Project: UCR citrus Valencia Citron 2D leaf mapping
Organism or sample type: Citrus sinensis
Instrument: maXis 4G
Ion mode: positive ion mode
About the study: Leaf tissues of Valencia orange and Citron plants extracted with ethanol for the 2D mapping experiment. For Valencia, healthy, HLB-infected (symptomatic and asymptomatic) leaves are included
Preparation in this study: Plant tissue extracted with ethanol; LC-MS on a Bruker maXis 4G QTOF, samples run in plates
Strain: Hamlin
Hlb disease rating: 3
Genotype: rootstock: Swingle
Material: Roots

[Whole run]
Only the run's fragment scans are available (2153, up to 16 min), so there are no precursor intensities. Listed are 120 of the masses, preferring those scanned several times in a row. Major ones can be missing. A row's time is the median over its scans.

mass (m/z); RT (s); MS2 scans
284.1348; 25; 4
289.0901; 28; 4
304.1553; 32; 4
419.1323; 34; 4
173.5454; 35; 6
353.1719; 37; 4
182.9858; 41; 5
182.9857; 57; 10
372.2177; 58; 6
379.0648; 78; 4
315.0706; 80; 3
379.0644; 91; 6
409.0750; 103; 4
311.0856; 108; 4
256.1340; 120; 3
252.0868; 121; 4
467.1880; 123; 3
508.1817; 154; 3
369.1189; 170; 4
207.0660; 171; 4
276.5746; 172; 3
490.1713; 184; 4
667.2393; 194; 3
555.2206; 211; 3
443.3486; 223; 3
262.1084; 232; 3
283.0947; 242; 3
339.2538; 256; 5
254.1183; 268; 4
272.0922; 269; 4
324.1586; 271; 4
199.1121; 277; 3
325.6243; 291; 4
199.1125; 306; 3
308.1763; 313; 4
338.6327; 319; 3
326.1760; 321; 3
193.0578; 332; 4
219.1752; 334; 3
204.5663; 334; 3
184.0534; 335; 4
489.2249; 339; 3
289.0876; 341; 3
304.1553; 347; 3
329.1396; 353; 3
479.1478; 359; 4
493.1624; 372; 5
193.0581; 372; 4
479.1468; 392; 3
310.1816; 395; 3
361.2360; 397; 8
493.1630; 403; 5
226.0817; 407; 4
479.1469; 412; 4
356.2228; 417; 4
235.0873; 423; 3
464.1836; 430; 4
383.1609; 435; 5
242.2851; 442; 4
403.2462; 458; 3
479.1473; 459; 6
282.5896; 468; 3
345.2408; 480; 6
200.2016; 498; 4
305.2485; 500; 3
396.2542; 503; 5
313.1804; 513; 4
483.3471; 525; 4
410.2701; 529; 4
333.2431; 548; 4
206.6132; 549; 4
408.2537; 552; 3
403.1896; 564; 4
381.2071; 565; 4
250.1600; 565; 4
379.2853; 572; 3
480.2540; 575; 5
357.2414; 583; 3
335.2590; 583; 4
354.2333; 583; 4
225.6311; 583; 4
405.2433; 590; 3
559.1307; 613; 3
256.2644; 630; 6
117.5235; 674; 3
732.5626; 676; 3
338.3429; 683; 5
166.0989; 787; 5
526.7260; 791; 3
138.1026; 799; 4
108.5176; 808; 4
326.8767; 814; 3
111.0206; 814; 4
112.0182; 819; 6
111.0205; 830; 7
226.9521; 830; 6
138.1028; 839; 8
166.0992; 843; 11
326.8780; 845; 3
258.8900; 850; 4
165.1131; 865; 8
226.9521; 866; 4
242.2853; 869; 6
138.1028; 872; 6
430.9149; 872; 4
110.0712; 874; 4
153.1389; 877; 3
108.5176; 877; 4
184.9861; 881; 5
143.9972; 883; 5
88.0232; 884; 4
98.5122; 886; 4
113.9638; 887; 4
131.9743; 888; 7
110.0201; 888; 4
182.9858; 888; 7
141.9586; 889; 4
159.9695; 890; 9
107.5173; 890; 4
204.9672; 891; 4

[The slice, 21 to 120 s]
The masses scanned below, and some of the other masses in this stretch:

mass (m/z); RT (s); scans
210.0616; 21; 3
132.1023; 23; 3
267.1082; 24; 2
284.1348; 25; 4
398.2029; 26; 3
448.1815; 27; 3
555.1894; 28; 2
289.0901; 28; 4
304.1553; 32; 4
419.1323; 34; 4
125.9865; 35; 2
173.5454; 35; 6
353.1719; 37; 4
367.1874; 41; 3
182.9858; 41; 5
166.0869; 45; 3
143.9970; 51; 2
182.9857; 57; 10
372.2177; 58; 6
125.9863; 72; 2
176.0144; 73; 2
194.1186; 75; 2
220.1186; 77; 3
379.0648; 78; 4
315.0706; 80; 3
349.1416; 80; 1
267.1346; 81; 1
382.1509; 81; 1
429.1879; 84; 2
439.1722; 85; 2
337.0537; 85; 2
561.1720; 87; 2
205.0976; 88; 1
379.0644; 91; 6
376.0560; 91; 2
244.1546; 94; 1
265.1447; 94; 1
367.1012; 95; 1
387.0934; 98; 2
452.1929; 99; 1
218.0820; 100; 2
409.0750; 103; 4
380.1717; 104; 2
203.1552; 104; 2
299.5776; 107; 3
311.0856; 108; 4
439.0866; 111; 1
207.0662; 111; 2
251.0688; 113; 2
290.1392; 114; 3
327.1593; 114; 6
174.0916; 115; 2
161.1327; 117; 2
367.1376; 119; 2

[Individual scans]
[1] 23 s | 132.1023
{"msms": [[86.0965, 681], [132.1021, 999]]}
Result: C6H14NO2+; most likely C6H13NO2 as [M+H]+. No structure assigned. Estimated probability 0.94. Class: Carboxylic acids and derivatives.
Assigned peaks:
- 132.1021 C6H14NO2+ (precursor)
- 86.0965 C5H12N+ (CH2O2 lost)
Possible structures for C6H13NO2 [M+H]+ (probability):
- 34% Leucine, CC(C)CC(N)C(=O)O
- 66% not listed

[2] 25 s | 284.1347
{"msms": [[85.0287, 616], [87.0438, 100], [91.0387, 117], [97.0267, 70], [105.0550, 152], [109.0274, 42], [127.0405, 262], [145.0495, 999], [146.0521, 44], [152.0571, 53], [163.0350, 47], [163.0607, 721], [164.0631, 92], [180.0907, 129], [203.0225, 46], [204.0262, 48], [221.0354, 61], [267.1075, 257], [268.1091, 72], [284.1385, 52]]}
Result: C10H22NO8+; most likely C10H18O8 as [M+NH4]+. No structure assigned. Estimated probability 0.98.
Assigned peaks:
- 267.1075 C10H19O8+ (NH3 lost)
- 163.0607 C6H11O5+ (C4H11NO3 lost)
- 145.0495 C6H9O4+
- 105.0550 C4H9O3+ (C6H13NO5 lost)
- 91.0387 C3H7O3+ (C7H15NO5 lost)
- 87.0438 C4H7O2+ (C6H15NO6 lost)
- 85.0287 C4H5O2+

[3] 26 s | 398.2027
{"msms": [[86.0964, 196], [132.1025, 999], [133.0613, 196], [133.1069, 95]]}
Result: Fragments with one fitting formula: 132.1025 C6H14NO2+, 86.0964 C5H12N+.

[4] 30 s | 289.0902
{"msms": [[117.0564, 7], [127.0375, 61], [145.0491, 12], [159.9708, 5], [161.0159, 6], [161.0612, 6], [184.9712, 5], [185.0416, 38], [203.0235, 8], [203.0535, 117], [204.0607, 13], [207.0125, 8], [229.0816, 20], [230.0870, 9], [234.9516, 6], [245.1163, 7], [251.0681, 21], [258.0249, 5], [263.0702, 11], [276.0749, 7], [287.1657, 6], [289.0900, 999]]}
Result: Appears at about the same time as scan 2, and together they fit one molecule, C10H18O8, as [M+NH4]+ there and [M+Na]+ here. So this ion is probably C10H18NaO8+.
Assigned peaks:
- 289.0900 C10H18NaO8+ (precursor)
- 207.0125 C4H8NaO8+ (C6H10 lost)
- 203.0535 C6H12NaO6+ (C4H6O2 lost)
- 185.0416 C6H10NaO5+ (C4H8O3 lost)
- 145.0491 C6H9O4+ (C4H9NaO4 lost)
- 127.0375 C4H8NaO3+ (C6H10O5 lost)
Possible structures for C10H18O8 [M+Na]+ (probability):
- 50% CC(C)(OC1OC(CO)C(O)C(O)C1O)C(=O)O
- 50% not listed

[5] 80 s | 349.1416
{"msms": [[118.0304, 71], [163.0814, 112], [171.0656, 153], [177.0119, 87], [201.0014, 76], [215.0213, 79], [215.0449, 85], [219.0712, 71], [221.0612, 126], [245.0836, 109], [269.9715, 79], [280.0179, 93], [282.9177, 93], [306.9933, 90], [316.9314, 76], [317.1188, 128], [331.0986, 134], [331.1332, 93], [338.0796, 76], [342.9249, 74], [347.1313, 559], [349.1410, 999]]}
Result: Ion formula probably C20H22NaO4+. This ion alone may not settle the call.

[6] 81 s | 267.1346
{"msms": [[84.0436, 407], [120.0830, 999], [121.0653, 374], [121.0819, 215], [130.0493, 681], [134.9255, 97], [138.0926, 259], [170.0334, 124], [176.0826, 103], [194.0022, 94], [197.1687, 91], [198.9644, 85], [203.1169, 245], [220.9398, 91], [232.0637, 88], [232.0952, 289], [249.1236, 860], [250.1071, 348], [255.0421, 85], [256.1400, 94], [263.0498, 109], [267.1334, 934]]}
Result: C13H19N2O4+; most likely C13H18N2O4 as [M+H]+. No structure assigned. Estimated probability 0.84. Class: Carboxylic acids and derivatives.
Assigned peaks:
- 267.1334 C13H19N2O4+ (precursor)
- 250.1071 C13H16NO4+ (NH3 lost)
- 249.1236 C13H17N2O3+ (H2O lost)
- 176.0826 C11H12O2+•
- 170.0334 C6H6N2O4+•
- 138.0926 C8H12NO+ (C5H7NO3 lost)
- 130.0493 C5H8NO3+ (C8H11NO lost)
- 121.0653 C8H9O+ (C5H10N2O3 lost)
- 84.0436 C4H6NO+ (C9H13NO3 lost)
Possible structures for C13H18N2O4 [M+H]+ (probability):
- 20% gamma-glutamyltyramine, NC(CCC(=O)NCCc1ccc(O)cc1)C(=O)O
- 80% not listed

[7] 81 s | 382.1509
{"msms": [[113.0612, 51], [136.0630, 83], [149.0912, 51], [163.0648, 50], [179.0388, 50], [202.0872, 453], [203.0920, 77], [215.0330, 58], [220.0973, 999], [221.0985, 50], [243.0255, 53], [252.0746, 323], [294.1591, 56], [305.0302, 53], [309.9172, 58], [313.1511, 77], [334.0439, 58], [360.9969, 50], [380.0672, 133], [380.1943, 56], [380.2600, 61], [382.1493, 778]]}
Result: Ion formula probably C18H24NO8+. Estimated probability 0.63.
Assigned peaks:
- 382.1493 C18H24NO8+ (precursor)
- 220.0973 C12H14NO3+ (C6H10O5 lost)
- 202.0872 C12H12NO2+ (C6H12O6 lost)
Possible structures for C18H23NO8 [M+H]+ (probability):
- 13% COc1cc(OC2OC(CO)C(O)C(O)C2O)cc2cc(CO)nc(C)c12
- 87% not listed

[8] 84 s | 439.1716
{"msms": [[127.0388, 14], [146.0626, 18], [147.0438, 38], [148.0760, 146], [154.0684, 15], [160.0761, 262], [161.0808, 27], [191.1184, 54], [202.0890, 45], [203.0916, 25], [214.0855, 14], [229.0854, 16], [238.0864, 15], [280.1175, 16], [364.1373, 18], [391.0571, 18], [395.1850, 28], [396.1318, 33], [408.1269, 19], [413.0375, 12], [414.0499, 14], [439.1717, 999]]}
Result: C20H27N2O9+; most likely C20H26N2O9 as [M+H]+. No structure assigned. Estimated probability 0.93.
Assigned peaks:
- 439.1717 C20H27N2O9+ (precursor)
- 238.0864 C15H12NO2+
- 203.0916 C9H15O5+
- 191.1184 C11H15N2O+
- 160.0761 C10H10NO+
- 148.0760 C9H10NO+
- 147.0438 C9H7O2+
- 127.0388 C6H7O3+
Possible structures for C20H26N2O9 [M+H]+ (probability):
- 18% CNCCc1c[nH]c2ccc(OC3OC(COC(=O)CC(=O)O)C(O)C(O)C3O)cc12 (in silico)
- 82% not listed

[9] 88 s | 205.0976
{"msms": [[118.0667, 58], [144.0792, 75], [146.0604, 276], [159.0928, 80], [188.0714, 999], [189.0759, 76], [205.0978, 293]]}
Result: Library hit: Tryptophan; C11H12N2O2; [M+H]+; NC(Cc1c[nH]c2ccccc12)C(=O)O. Could also be O=C(O)CNCc1c[nH]c2ccccc12. Compound class: Organoheterocyclic compounds / Indoles and derivatives.
Assigned peaks:
- 205.0978 C11H13N2O2+ (precursor)
- 188.0714 C11H10NO2+ (NH3 lost)
- 159.0928 C10H11N2+ (CH2O2 lost)
- 146.0604 C9H8NO+ (C2H5NO lost)

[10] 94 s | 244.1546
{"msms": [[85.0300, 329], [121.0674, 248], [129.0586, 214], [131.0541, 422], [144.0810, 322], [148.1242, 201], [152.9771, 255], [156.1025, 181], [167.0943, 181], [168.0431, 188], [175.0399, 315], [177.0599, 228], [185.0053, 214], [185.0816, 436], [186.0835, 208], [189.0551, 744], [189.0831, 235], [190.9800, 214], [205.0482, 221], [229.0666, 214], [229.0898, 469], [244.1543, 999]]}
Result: Ion formula C12H22NO4+; adduct and structure open. A better scan would help confirm this. Much of the strong signal is not assigned to this ion.

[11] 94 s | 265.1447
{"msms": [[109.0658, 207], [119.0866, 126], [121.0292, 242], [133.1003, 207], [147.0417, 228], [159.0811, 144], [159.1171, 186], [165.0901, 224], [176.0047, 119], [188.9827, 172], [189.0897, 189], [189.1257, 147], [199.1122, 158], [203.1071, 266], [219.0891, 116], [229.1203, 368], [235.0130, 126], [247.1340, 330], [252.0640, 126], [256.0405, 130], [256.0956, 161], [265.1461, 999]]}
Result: Neutral losses: H2O to 247.1340, C6H10O4 to 119.0866. Fragments with one fitting formula: 159.1171 C12H15+.

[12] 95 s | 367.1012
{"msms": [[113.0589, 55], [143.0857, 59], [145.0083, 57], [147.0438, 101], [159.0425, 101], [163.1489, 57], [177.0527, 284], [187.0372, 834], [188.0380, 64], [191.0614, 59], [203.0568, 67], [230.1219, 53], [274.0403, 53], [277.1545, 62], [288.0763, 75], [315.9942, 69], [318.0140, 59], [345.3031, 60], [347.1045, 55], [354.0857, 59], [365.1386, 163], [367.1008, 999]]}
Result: Ion formula C15H20NaO9+; adduct and structure open. Estimated probability 0.99.
Assigned peaks:
- 367.1008 C15H20NaO9+ (precursor)
- 187.0372 C9H8NaO3+ (C6H12O6 lost)
- 177.0527 C8H10NaO3+ (C7H10O6 lost)
- 159.0425 C8H8NaO2+
- 147.0438 C9H7O2+
- 143.0857 C11H11+

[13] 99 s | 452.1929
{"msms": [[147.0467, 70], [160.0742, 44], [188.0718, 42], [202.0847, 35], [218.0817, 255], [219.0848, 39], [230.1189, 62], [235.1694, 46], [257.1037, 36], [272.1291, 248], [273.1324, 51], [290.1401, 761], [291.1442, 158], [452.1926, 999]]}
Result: C22H30NO9+; most likely C22H29NO9 as [M+H]+. No structure assigned. Estimated probability 0.94. Class: Quinolines and derivatives.
Assigned peaks:
- 452.1926 C22H30NO9+ (precursor)
- 290.1401 C16H20NO4+ (C6H10O5 lost)
- 272.1291 C16H18NO3+ (C6H12O6 lost)
- 235.1694 C15H23O2+
- 230.1189 C14H16NO2+
- 218.0817 C12H12NO3+
- 188.0718 C11H10NO2+

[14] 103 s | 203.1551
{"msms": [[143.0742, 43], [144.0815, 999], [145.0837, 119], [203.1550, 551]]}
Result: Ion formula C13H19N2+; adduct and structure open. Estimated probability 1.00. Class: Indoles and derivatives.
Assigned peaks:
- 203.1550 C13H19N2+ (precursor)
- 144.0815 C10H10N+ (C3H9N lost)

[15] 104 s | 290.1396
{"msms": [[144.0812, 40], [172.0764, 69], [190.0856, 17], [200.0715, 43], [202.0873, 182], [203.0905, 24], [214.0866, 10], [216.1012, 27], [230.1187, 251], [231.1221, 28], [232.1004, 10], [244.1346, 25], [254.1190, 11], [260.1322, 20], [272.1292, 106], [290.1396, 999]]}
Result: C16H20NO4+; most likely C16H19NO4 as [M+H]+. No structure assigned. Estimated probability 0.98. Class: Quinolines and derivatives.
Assigned peaks:
- 290.1396 C16H20NO4+ (precursor)
- 272.1292 C16H18NO3+ (H2O lost)
- 254.1190 C16H16NO2+ (2 H2O lost)
- 244.1346 C15H18NO2+ (CH2O2 lost)
- 230.1187 C14H16NO2+ (C2H4O2 lost)
- 214.0866 C13H12NO2+ (C3H8O2 lost)
- 202.0873 C12H12NO2+ (C4H8O2 lost)
- 200.0715 C12H10NO2+ (C4H10O2 lost)
- 172.0764 C11H10NO+ (C5H10O3 lost)
- 144.0812 C10H10N+ (C6H10O4 lost)

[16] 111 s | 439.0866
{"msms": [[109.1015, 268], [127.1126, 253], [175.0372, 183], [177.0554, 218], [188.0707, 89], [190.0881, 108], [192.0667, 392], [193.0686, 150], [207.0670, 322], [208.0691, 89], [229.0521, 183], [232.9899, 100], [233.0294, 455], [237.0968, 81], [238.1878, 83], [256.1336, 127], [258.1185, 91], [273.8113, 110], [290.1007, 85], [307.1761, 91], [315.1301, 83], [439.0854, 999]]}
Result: Fragments with one fitting formula: 109.1015 C8H13+.

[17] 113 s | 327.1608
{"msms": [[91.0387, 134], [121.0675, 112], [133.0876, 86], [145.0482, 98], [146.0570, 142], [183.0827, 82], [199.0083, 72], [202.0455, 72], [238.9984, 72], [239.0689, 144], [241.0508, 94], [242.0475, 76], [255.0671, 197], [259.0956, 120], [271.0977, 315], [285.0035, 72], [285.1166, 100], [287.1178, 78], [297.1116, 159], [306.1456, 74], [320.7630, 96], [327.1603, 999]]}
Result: Ion formula probably C20H23O4+. A better scan would help confirm this.

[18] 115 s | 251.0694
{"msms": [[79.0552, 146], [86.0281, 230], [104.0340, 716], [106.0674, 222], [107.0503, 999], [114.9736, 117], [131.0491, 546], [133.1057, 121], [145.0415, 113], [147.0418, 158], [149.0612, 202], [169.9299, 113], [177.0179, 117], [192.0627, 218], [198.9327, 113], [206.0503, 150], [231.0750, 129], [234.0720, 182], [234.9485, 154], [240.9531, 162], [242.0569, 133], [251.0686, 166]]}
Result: Ion formula probably C14H12NaO3+. This ion alone may not settle the call. Much of the strong signal is not assigned to this ion.

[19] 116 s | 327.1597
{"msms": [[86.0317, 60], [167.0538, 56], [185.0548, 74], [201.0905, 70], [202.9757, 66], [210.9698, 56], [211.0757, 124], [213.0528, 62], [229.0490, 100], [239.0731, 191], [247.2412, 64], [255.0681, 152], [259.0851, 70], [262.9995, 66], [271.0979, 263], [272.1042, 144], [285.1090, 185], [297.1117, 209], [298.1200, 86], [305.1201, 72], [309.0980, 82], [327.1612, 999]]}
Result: C20H23O4+; most likely C20H22O4 as [M+H]+. No structure assigned.

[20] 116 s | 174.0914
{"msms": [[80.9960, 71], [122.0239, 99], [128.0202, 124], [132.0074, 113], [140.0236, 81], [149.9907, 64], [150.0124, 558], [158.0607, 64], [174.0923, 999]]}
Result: Ion formula probably C11H12NO+. A better scan would help confirm this.

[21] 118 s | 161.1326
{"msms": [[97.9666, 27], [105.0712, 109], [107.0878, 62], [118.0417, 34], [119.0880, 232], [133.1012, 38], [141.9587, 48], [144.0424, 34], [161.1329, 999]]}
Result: Ion formula C12H17+; adduct and structure open. A better scan would help confirm this.

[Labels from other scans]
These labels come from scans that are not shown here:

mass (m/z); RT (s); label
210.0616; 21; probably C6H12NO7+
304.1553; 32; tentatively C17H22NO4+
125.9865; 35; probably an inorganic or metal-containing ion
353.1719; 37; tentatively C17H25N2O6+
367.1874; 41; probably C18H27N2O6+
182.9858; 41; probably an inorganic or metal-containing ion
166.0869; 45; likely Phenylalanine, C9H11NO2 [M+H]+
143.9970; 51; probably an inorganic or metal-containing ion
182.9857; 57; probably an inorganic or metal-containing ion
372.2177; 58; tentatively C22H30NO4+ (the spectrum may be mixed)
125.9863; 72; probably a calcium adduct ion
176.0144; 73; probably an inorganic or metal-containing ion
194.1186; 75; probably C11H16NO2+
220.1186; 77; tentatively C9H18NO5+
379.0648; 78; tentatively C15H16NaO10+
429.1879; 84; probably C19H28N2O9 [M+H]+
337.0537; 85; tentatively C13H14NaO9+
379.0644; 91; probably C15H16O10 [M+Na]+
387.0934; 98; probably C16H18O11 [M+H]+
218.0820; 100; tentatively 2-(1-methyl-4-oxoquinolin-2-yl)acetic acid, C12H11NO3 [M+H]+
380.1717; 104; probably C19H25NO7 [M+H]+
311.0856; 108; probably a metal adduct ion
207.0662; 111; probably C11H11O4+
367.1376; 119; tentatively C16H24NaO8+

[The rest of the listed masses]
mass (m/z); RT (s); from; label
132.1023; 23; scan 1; probably C6H13NO2 [M+H]+
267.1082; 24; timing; probably [M+H]+ of the molecule that gives 284.1348 (C10H18O8)
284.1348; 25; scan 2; probably C10H18O8 [M+NH4]+
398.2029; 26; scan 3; unlabelled
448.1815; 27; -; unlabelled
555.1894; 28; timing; probably [2M+Na]+ of the molecule that gives 284.1348 (C10H18O8)
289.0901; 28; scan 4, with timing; probably [M+Na]+ of the molecule that gives 284.1348 (C10H18O8)
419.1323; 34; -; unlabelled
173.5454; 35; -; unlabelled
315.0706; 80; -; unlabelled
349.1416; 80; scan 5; tentatively C20H22NaO4+
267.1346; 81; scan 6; probably C13H18N2O4 [M+H]+
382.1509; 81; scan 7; tentatively C18H24NO8+
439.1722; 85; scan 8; probably C20H26N2O9 [M+H]+
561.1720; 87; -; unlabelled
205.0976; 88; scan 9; putatively Tryptophan or an isomer, C11H12N2O2 [M+H]+
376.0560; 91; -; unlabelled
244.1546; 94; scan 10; probably C12H22NO4+ (the spectrum may be mixed)
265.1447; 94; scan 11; unlabelled
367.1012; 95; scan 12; C15H20NaO9+
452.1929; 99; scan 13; probably C22H29NO9 [M+H]+
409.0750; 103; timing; probably [M+Na]+ of the molecule that gives 387.0934 (C16H18O11)
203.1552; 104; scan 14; C13H19N2+
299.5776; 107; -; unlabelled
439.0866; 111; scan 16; unlabelled
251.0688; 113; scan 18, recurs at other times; tentatively C14H12NaO3+ (the spectrum may be mixed) (perhaps background, or a peak's tail)
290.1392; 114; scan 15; probably C16H19NO4 [M+H]+
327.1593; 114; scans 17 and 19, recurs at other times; probably C20H22O4 [M+H]+ (perhaps background, or a peak's tail)
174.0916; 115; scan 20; tentatively C11H12NO+
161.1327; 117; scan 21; probably C12H17+

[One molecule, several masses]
- At 25 s, 4 masses probably come from one molecule, C10H18O8: 284.1348 [M+NH4]+, 267.1082 [M+H]+, 289.0901 [M+Na]+ and 555.1894 [2M+Na]+.
- At 98 s, 2 masses probably come from one molecule, C16H18O11: 387.0934 [M+H]+ and 409.0750 [M+Na]+.